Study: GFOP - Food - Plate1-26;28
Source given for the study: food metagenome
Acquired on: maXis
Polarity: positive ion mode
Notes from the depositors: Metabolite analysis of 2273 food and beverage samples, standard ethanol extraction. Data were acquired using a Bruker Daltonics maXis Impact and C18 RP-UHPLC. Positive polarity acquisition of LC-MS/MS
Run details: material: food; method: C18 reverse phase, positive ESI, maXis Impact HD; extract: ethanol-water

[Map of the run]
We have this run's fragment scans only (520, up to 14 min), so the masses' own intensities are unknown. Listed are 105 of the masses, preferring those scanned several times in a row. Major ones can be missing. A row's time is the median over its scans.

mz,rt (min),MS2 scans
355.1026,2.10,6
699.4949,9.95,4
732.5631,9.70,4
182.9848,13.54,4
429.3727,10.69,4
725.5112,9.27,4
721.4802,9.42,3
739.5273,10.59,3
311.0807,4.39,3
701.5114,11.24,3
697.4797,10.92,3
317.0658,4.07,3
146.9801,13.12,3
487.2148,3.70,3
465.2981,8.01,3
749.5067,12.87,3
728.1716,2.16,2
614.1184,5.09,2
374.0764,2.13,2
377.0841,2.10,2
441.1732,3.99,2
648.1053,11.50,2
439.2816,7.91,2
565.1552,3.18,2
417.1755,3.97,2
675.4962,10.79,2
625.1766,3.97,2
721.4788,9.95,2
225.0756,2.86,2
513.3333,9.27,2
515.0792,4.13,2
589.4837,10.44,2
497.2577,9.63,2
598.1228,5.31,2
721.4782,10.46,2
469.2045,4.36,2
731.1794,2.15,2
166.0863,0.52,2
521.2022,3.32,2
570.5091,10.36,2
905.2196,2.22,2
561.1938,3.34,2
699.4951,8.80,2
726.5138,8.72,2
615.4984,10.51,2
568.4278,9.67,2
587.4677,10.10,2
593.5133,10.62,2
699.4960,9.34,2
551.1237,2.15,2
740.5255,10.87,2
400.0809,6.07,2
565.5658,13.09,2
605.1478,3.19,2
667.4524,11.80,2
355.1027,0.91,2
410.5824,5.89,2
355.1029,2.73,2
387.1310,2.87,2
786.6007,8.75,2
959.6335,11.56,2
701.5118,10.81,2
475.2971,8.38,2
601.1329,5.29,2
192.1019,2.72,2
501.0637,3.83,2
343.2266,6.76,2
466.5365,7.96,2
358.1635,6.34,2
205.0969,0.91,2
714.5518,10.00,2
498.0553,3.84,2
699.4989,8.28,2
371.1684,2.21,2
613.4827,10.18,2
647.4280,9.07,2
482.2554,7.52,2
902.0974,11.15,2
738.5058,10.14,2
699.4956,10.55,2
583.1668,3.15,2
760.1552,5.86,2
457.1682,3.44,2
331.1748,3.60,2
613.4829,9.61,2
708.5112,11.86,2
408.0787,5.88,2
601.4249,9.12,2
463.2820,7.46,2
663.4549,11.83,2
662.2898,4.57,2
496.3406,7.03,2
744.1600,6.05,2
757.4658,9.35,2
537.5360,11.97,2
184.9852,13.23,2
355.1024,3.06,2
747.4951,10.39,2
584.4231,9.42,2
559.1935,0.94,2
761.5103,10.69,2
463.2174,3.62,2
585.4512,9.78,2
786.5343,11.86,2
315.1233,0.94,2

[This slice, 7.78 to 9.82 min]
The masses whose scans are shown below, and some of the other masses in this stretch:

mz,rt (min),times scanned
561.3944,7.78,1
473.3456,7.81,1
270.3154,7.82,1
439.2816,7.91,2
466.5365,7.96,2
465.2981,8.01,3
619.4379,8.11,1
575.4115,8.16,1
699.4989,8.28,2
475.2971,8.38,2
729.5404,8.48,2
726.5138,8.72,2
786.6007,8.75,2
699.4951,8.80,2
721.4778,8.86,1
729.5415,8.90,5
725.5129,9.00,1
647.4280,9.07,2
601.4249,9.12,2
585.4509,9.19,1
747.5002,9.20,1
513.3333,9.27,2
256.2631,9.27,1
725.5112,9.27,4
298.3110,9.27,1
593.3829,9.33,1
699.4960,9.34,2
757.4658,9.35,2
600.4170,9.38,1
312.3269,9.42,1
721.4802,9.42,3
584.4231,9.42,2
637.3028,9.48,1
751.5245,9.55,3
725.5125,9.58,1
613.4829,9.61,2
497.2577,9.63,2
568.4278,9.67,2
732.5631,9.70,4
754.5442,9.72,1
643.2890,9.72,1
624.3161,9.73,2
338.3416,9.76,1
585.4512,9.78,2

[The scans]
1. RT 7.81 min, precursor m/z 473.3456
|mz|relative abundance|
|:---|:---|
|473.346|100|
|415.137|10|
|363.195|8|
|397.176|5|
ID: Ion formula probably C24H50NaO7+. This ion alone may not settle the call.

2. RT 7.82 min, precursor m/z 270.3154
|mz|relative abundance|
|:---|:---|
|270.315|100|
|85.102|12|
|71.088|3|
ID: The ion is C18H40N+. Estimated probability 1.00. Likely class: Organonitrogen compounds.
Assigned peaks: 85.102 C6H13+; 270.315 C18H40N+ (precursor)

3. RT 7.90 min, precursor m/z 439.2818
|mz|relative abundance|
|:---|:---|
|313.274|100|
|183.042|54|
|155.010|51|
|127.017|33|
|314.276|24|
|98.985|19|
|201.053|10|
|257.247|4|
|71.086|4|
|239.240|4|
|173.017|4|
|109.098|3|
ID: Tentatively CCCCCCCCCCCCCCCC(=O)OCC(O)COP(=O)(O)OCC or a related isomer (C21H43O7P, [M+H]+). Estimated probability 0.69. Likely class: Glycerophospholipids.
Assigned peaks: 98.985 H4O4P+; 155.010 C3H8O5P+; 183.042 C5H12O5P+; 201.053 C5H14O6P+; 257.247 C16H33O2+; 313.274 C19H37O3+

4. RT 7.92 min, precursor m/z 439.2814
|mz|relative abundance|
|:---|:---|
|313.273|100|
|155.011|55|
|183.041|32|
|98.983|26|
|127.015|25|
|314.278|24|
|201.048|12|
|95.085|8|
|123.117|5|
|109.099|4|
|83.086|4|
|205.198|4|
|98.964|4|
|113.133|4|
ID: Tentatively CCCCCCCCCCCCCCCC(=O)OCC(O)COP(=O)(O)OCC or a related isomer (C21H43O7P, [M+H]+). Estimated probability 0.69. Likely class: Glycerophospholipids.
Assigned peaks: 95.085 C7H11+; 98.983 H4O4P+; 123.117 C9H15+; 127.015 C2H8O4P+; 155.011 C3H8O5P+; 183.041 C5H12O5P+; 313.273 C19H37O3+

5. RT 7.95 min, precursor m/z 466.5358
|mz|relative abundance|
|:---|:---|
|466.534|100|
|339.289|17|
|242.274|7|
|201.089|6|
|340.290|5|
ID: Ion formula probably C32H68N+. A better scan would help confirm this.

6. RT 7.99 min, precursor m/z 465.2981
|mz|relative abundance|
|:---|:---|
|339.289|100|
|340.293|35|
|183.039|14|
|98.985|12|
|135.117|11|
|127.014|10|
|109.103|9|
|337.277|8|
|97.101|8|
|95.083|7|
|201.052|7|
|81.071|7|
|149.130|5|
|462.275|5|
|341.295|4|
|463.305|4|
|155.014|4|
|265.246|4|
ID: Likely formula C23H45O7P ([M+H]+, ion C23H46O7P+). This ion alone may not settle the call. Estimated probability 0.75.
Assigned peaks: 97.101 C7H13+; 135.117 C10H15+; 201.052 C5H14O6P+; 339.289 C21H39O3+

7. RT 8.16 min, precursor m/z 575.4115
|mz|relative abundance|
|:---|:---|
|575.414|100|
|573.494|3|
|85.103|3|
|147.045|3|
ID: Ion formula probably C29H60NaO9+. This ion alone may not settle the call.

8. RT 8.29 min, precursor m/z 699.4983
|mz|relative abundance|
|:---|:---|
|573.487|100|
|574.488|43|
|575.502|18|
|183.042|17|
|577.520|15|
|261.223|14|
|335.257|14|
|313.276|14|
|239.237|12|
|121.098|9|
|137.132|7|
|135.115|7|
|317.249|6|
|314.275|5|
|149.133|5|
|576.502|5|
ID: Tentatively CCC=CCC=CCC=CCCCCCCCC(=O)OC(COC(=O)CCCCCCCCCCCCCCC)COP(=O)(O)OCC or a related isomer (C39H71O8P, [M+H]+). Estimated probability 0.67. Likely class: Glycerophospholipids.
Assigned peaks: 137.132 C10H17+; 149.133 C11H17+; 183.042 C5H12O5P+; 239.237 C16H31O+; 335.257 C21H35O3+; 573.487 C37H65O4+; 575.502 C37H67O4+; 577.520 C37H69O4+

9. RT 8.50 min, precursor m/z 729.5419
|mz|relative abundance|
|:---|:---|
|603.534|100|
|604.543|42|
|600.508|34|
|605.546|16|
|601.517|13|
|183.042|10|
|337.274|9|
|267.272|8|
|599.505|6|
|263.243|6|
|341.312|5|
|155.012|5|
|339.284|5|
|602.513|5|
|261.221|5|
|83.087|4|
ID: Tentatively CCCCCC=CCC=CCCCCCCCC(=O)OC(COC(=O)CCCCCCCCCCCCCCCCC)COP(=O)(O)OCC or a related isomer (C41H77O8P, [M+H]+). Estimated probability 0.63.
Assigned peaks: 183.042 C5H12O5P+; 261.221 C18H29O+; 337.274 C21H37O3+; 599.505 C39H67O4+; 603.534 C39H71O4+; 604.543 C39H72O4+•

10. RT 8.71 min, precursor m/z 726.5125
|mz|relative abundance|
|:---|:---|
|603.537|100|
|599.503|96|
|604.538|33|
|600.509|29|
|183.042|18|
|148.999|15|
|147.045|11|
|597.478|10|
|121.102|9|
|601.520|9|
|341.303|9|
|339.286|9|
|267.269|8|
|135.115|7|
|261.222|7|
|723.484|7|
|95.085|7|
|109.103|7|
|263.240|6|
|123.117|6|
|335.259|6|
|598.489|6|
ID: Fragments with one fitting formula: 123.117 C9H15+, 95.085 C7H11+. No confident formula. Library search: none.

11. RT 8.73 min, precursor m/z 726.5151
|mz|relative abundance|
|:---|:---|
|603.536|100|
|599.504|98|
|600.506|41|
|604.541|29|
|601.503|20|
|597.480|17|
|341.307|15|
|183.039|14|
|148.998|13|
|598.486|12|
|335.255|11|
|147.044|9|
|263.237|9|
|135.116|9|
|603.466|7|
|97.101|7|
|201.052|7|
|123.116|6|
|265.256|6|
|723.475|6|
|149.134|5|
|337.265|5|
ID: Tentatively CCC=CCC=CCC=CCCCCCC(=O)OC(COC(=O)CCCCCCCCCC=CCCCCCCCC)COP(=O)(O)OCC or a related isomer (C41H73O8P, [M+H]+). The selected precursor is its M+1 isotope peak. Estimated probability 0.50.

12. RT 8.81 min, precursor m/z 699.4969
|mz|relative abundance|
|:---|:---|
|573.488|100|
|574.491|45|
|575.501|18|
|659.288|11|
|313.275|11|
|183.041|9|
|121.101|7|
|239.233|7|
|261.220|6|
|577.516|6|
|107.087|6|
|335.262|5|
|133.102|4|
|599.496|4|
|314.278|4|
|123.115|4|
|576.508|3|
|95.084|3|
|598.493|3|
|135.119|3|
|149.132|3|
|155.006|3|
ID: Tentatively CCC=CCC=CCC=CCCCCCCCC(=O)OC(COC(=O)CCCCCCCCCCCCCCC)COP(=O)(O)OCC or a related isomer (C39H71O8P, [M+H]+). A better scan would help confirm this. Estimated probability 0.64.
Candidates for C39H71O8P [M+H]+, with the chance of each: CCC=CCC=CCC=CCCCCCCCC(=O)OC(COC(=O)CCCCCCCCCCCCCCC)COP(=O)(O)OCC: 41%; not listed: 59%
Assigned peaks: 121.101 C9H13+; 133.102 C10H13+; 183.041 C5H12O5P+; 261.220 C18H29O+; 313.275 C19H37O3+; 573.488 C37H65O4+

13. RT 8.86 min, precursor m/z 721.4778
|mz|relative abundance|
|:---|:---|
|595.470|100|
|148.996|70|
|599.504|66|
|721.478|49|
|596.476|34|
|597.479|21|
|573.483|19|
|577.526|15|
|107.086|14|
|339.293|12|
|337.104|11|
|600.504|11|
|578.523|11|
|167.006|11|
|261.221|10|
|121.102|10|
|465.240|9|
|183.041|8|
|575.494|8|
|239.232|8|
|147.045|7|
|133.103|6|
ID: Appears at about the same time as scan 12, and the two masses fit one molecule, C39H71O8P, as [M+H]+ there and [M+Na]+ here. That would make the ion C39H71NaO8P+.
Assigned peaks: 107.086 C8H11+; 147.045 C9H7O2+; 261.221 C18H29O+; 573.483 C35H66NaO4+; 721.478 C39H71NaO8P+ (precursor)

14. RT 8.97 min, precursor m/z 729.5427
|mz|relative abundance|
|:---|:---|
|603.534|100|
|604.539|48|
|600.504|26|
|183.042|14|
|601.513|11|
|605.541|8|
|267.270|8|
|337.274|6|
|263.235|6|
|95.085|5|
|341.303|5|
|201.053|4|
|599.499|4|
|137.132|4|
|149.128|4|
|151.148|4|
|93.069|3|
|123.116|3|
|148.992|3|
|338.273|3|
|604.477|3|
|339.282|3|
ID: Tentatively CCCCCC=CCC=CCCCCCCCC(=O)OC(COC(=O)CCCCCCCCCCCCCCCCC)COP(=O)(O)OCC or a related isomer (C41H77O8P, [M+H]+). Estimated probability 0.63.
Assigned peaks: 95.085 C7H11+; 137.132 C10H17+; 183.042 C5H12O5P+; 201.053 C5H14O6P+; 337.274 C21H37O3+; 603.534 C39H71O4+

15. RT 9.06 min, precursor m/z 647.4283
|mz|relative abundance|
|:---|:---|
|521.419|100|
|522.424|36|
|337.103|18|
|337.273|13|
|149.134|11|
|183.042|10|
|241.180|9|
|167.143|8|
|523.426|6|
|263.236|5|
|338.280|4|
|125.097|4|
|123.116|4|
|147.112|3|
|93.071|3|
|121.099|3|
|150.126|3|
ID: Likely formula C34H63O9P ([M+H]+, ion C34H64O9P+). Estimated probability 0.75.
Candidates for C34H63O9P [M+H]+, with the chance of each: CCCCCC=CCC=CCCCCCCCC(=O)OC(COC(=O)CCCCCCCCCCO)COP(=O)(O)OCC (in silico): 11%; CCCCCC=CCC=CCCCCCCCC(=O)OCC(COP(=O)(O)OCC)OC(=O)CCCCCCCCCCO (in silico): 5%; not listed: 84%
Assigned peaks: 125.097 C8H13O+; 167.143 C11H19O+; 183.042 C5H12O5P+; 241.180 C14H25O3+; 337.273 C21H37O3+; 521.419 C32H57O5+

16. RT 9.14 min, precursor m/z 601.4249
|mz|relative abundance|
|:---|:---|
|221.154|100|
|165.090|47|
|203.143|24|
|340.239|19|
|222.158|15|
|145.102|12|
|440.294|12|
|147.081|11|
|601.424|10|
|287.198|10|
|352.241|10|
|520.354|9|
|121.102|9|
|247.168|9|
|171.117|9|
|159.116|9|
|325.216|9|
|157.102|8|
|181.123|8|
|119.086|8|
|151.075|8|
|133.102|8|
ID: Ion formula probably C40H57O4+. Estimated probability 0.79.
Assigned peaks: 119.086 C9H11+; 121.102 C9H13+; 133.102 C10H13+; 145.102 C11H13+; 147.081 C10H11O+; 151.075 C9H11O2+; 157.102 C12H13+; 159.116 C12H15+; 165.090 C10H13O2+; 171.117 C13H15+; 181.123 C11H17O2+; 203.143 C14H19O+; 221.154 C14H21O2+; 325.216 C22H29O2+; 340.239 C23H32O2+•; 601.424 C40H57O4+ (precursor)

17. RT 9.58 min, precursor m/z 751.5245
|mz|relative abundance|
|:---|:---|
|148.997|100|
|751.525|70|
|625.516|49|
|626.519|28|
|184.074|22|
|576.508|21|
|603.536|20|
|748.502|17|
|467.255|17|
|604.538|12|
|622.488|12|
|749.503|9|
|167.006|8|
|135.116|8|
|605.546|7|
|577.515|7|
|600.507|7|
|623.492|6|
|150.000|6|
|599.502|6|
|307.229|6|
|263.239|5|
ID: Likely formula C41H77O8P ([M+Na]+, ion C41H77NaO8P+). Estimated probability 0.94. Likely class: Glycerophospholipids.
Assigned peaks: 135.116 C10H15+; 148.997 C2H7NaO4P+; 577.515 C35H70NaO4+; 603.536 C39H71O4+; 751.525 C41H77NaO8P+ (precursor)

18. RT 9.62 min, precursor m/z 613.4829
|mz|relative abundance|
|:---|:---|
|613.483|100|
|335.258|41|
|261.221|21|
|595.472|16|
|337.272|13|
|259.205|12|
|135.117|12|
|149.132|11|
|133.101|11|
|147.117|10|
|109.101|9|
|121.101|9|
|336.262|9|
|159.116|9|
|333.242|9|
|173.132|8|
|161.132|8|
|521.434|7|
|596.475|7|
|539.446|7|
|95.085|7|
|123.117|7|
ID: The ion is C39H65O5+. Estimated probability 1.00. Likely class: Glycerolipids.
Assigned peaks: 95.085 C7H11+; 109.101 C8H13+; 121.101 C9H13+; 123.117 C9H15+; 133.101 C10H13+; 135.117 C10H15+; 147.117 C11H15+; 149.132 C11H17+; 159.116 C12H15+; 161.132 C12H17+; 173.132 C13H17+; 259.205 C18H27O+; 261.221 C18H29O+; 333.242 C21H33O3+; 335.258 C21H35O3+; 521.434 C36H57O2+ (C3H8O3 lost); 539.446 C36H59O3+ (C3H6O2 lost); 595.472 C39H63O4+ (H2O lost); 613.483 C39H65O5+ (precursor)

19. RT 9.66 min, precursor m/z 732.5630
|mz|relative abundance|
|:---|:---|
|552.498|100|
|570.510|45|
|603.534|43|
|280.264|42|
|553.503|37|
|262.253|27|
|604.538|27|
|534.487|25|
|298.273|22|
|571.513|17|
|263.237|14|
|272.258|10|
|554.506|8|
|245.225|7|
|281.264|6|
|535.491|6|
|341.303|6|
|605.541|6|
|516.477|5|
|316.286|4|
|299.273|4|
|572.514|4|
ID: Likely formula C40H77NO10 ([M+H]+, ion C40H78NO10+). Estimated probability 0.97. Likely class: Sphingolipids.
Assigned peaks: 262.253 C18H32N+; 263.237 C18H31O+; 272.258 C16H34NO2+; 280.264 C18H34NO+; 299.273 C22H35+; 534.487 C34H64NO3+; 552.498 C34H66NO4+; 570.510 C34H68NO5+; 603.534 C39H71O4+

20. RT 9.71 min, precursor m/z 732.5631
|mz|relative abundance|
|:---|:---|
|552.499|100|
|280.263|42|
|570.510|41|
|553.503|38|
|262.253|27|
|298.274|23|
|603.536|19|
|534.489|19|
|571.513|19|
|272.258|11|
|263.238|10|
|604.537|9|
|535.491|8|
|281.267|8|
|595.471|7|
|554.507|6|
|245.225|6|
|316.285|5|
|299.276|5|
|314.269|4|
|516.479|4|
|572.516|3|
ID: Likely formula C40H77NO10 ([M+H]+, ion C40H78NO10+). Estimated probability 0.98. Likely class: Sphingolipids.
Assigned peaks: 245.225 C18H29+; 262.253 C18H32N+; 272.258 C16H34NO2+; 280.263 C18H34NO+; 298.274 C18H36NO2+; 314.269 C18H36NO3+; 316.285 C18H38NO3+; 534.489 C34H64NO3+; 552.499 C34H66NO4+; 570.510 C34H68NO5+; 603.536 C39H71O4+

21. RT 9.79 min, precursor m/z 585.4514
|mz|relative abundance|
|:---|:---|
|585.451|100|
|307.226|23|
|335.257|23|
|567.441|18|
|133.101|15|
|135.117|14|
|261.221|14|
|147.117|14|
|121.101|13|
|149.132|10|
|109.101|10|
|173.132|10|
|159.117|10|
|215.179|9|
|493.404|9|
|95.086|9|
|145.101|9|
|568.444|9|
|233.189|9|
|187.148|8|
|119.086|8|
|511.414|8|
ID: The ion is C37H61O5+. Estimated probability 1.00. Likely class: Glycerolipids.
Assigned peaks: 95.086 C7H11+; 109.101 C8H13+; 119.086 C9H11+; 121.101 C9H13+; 133.101 C10H13+; 135.117 C10H15+; 145.101 C11H13+; 147.117 C11H15+; 149.132 C11H17+; 159.117 C12H15+; 173.132 C13H17+; 187.148 C14H19+; 215.179 C16H23+; 233.189 C16H25O+; 261.221 C18H29O+; 307.226 C19H31O3+; 335.257 C21H35O3+; 493.404 C34H53O2+ (C3H8O3 lost); 511.414 C34H55O3+ (C3H6O2 lost); 567.441 C37H59O4+ (H2O lost); 585.451 C37H61O5+ (precursor)

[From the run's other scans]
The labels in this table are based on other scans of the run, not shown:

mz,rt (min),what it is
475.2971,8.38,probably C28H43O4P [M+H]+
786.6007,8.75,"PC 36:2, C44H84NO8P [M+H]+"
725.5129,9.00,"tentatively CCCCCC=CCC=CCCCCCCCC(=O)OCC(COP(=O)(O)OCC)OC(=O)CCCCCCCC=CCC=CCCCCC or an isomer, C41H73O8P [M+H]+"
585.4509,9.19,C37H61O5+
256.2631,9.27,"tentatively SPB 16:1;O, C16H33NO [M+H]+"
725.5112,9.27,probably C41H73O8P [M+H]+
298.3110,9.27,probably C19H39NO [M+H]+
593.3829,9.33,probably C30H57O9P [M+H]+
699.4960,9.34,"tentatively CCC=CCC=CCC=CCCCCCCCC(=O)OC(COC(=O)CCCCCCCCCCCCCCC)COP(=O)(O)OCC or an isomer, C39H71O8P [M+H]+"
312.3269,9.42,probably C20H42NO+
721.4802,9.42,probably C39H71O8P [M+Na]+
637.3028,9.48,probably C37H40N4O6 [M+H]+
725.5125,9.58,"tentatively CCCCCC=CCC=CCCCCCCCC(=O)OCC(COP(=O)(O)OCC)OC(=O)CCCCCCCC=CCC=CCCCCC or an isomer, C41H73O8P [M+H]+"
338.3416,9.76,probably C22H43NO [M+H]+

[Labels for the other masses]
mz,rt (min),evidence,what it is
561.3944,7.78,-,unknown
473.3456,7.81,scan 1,tentatively C24H50NaO7+
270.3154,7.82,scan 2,C18H40N+
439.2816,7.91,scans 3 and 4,"tentatively CCCCCCCCCCCCCCCC(=O)OCC(O)COP(=O)(O)OCC or an isomer, C21H43O7P [M+H]+"
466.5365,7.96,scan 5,tentatively C32H68N+
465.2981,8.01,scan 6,probably C23H45O7P [M+H]+
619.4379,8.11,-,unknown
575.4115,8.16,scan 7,tentatively C29H60NaO9+
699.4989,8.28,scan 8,"tentatively CCC=CCC=CCC=CCCCCCCCC(=O)OC(COC(=O)CCCCCCCCCCCCCCC)COP(=O)(O)OCC or an isomer, C39H71O8P [M+H]+"
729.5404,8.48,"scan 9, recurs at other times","tentatively CCCCCC=CCC=CCCCCCCCC(=O)OC(COC(=O)CCCCCCCCCCCCCCCCC)COP(=O)(O)OCC or an isomer, C41H77O8P [M+H]+ (perhaps background, or a peak's tail)"
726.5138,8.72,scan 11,perhaps an isotope peak of C41H74O8P+
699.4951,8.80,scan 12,"tentatively CCC=CCC=CCC=CCCCCCCCC(=O)OC(COC(=O)CCCCCCCCCCCCCCC)COP(=O)(O)OCC or an isomer, C39H71O8P [M+H]+"
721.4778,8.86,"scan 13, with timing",probably [M+Na]+ of the molecule that gives 699.4951 (C39H71O8P)
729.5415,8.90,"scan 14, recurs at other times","tentatively CCCCCC=CCC=CCCCCCCCC(=O)OC(COC(=O)CCCCCCCCCCCCCCCCC)COP(=O)(O)OCC or an isomer, C41H77O8P [M+H]+ (perhaps background, or a peak's tail)"
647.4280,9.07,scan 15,probably C34H63O9P [M+H]+
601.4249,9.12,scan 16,tentatively C40H57O4+
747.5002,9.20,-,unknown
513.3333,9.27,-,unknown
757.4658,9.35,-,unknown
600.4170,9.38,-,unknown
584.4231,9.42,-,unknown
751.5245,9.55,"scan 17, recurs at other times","probably C41H77O8P [M+Na]+ (perhaps background, or a peak's tail)"
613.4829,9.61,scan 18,C39H65O5+
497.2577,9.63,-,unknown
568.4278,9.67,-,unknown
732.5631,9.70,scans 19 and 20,probably C40H77NO10 [M+H]+
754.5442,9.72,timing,probably [M+Na]+ of the molecule that gives 732.5631 (C40H77NO10)
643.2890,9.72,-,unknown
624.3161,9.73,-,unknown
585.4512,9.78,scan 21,C37H61O5+

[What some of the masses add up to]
- At 8.80 min, 2 masses probably come from one molecule, tentatively CCC=CCC=CCC=CCCCCCCCC(=O)OC(COC(=O)CCCCCCCCCCCCCCC)COP(=O)(O)OCC or an isomer (C39H71O8P): 699.4951 [M+H]+ and 721.4778 [M+Na]+.
- At 9.70 min, 2 masses probably come from one molecule, C40H77NO10: 732.5631 [M+H]+ and 754.5442 [M+Na]+.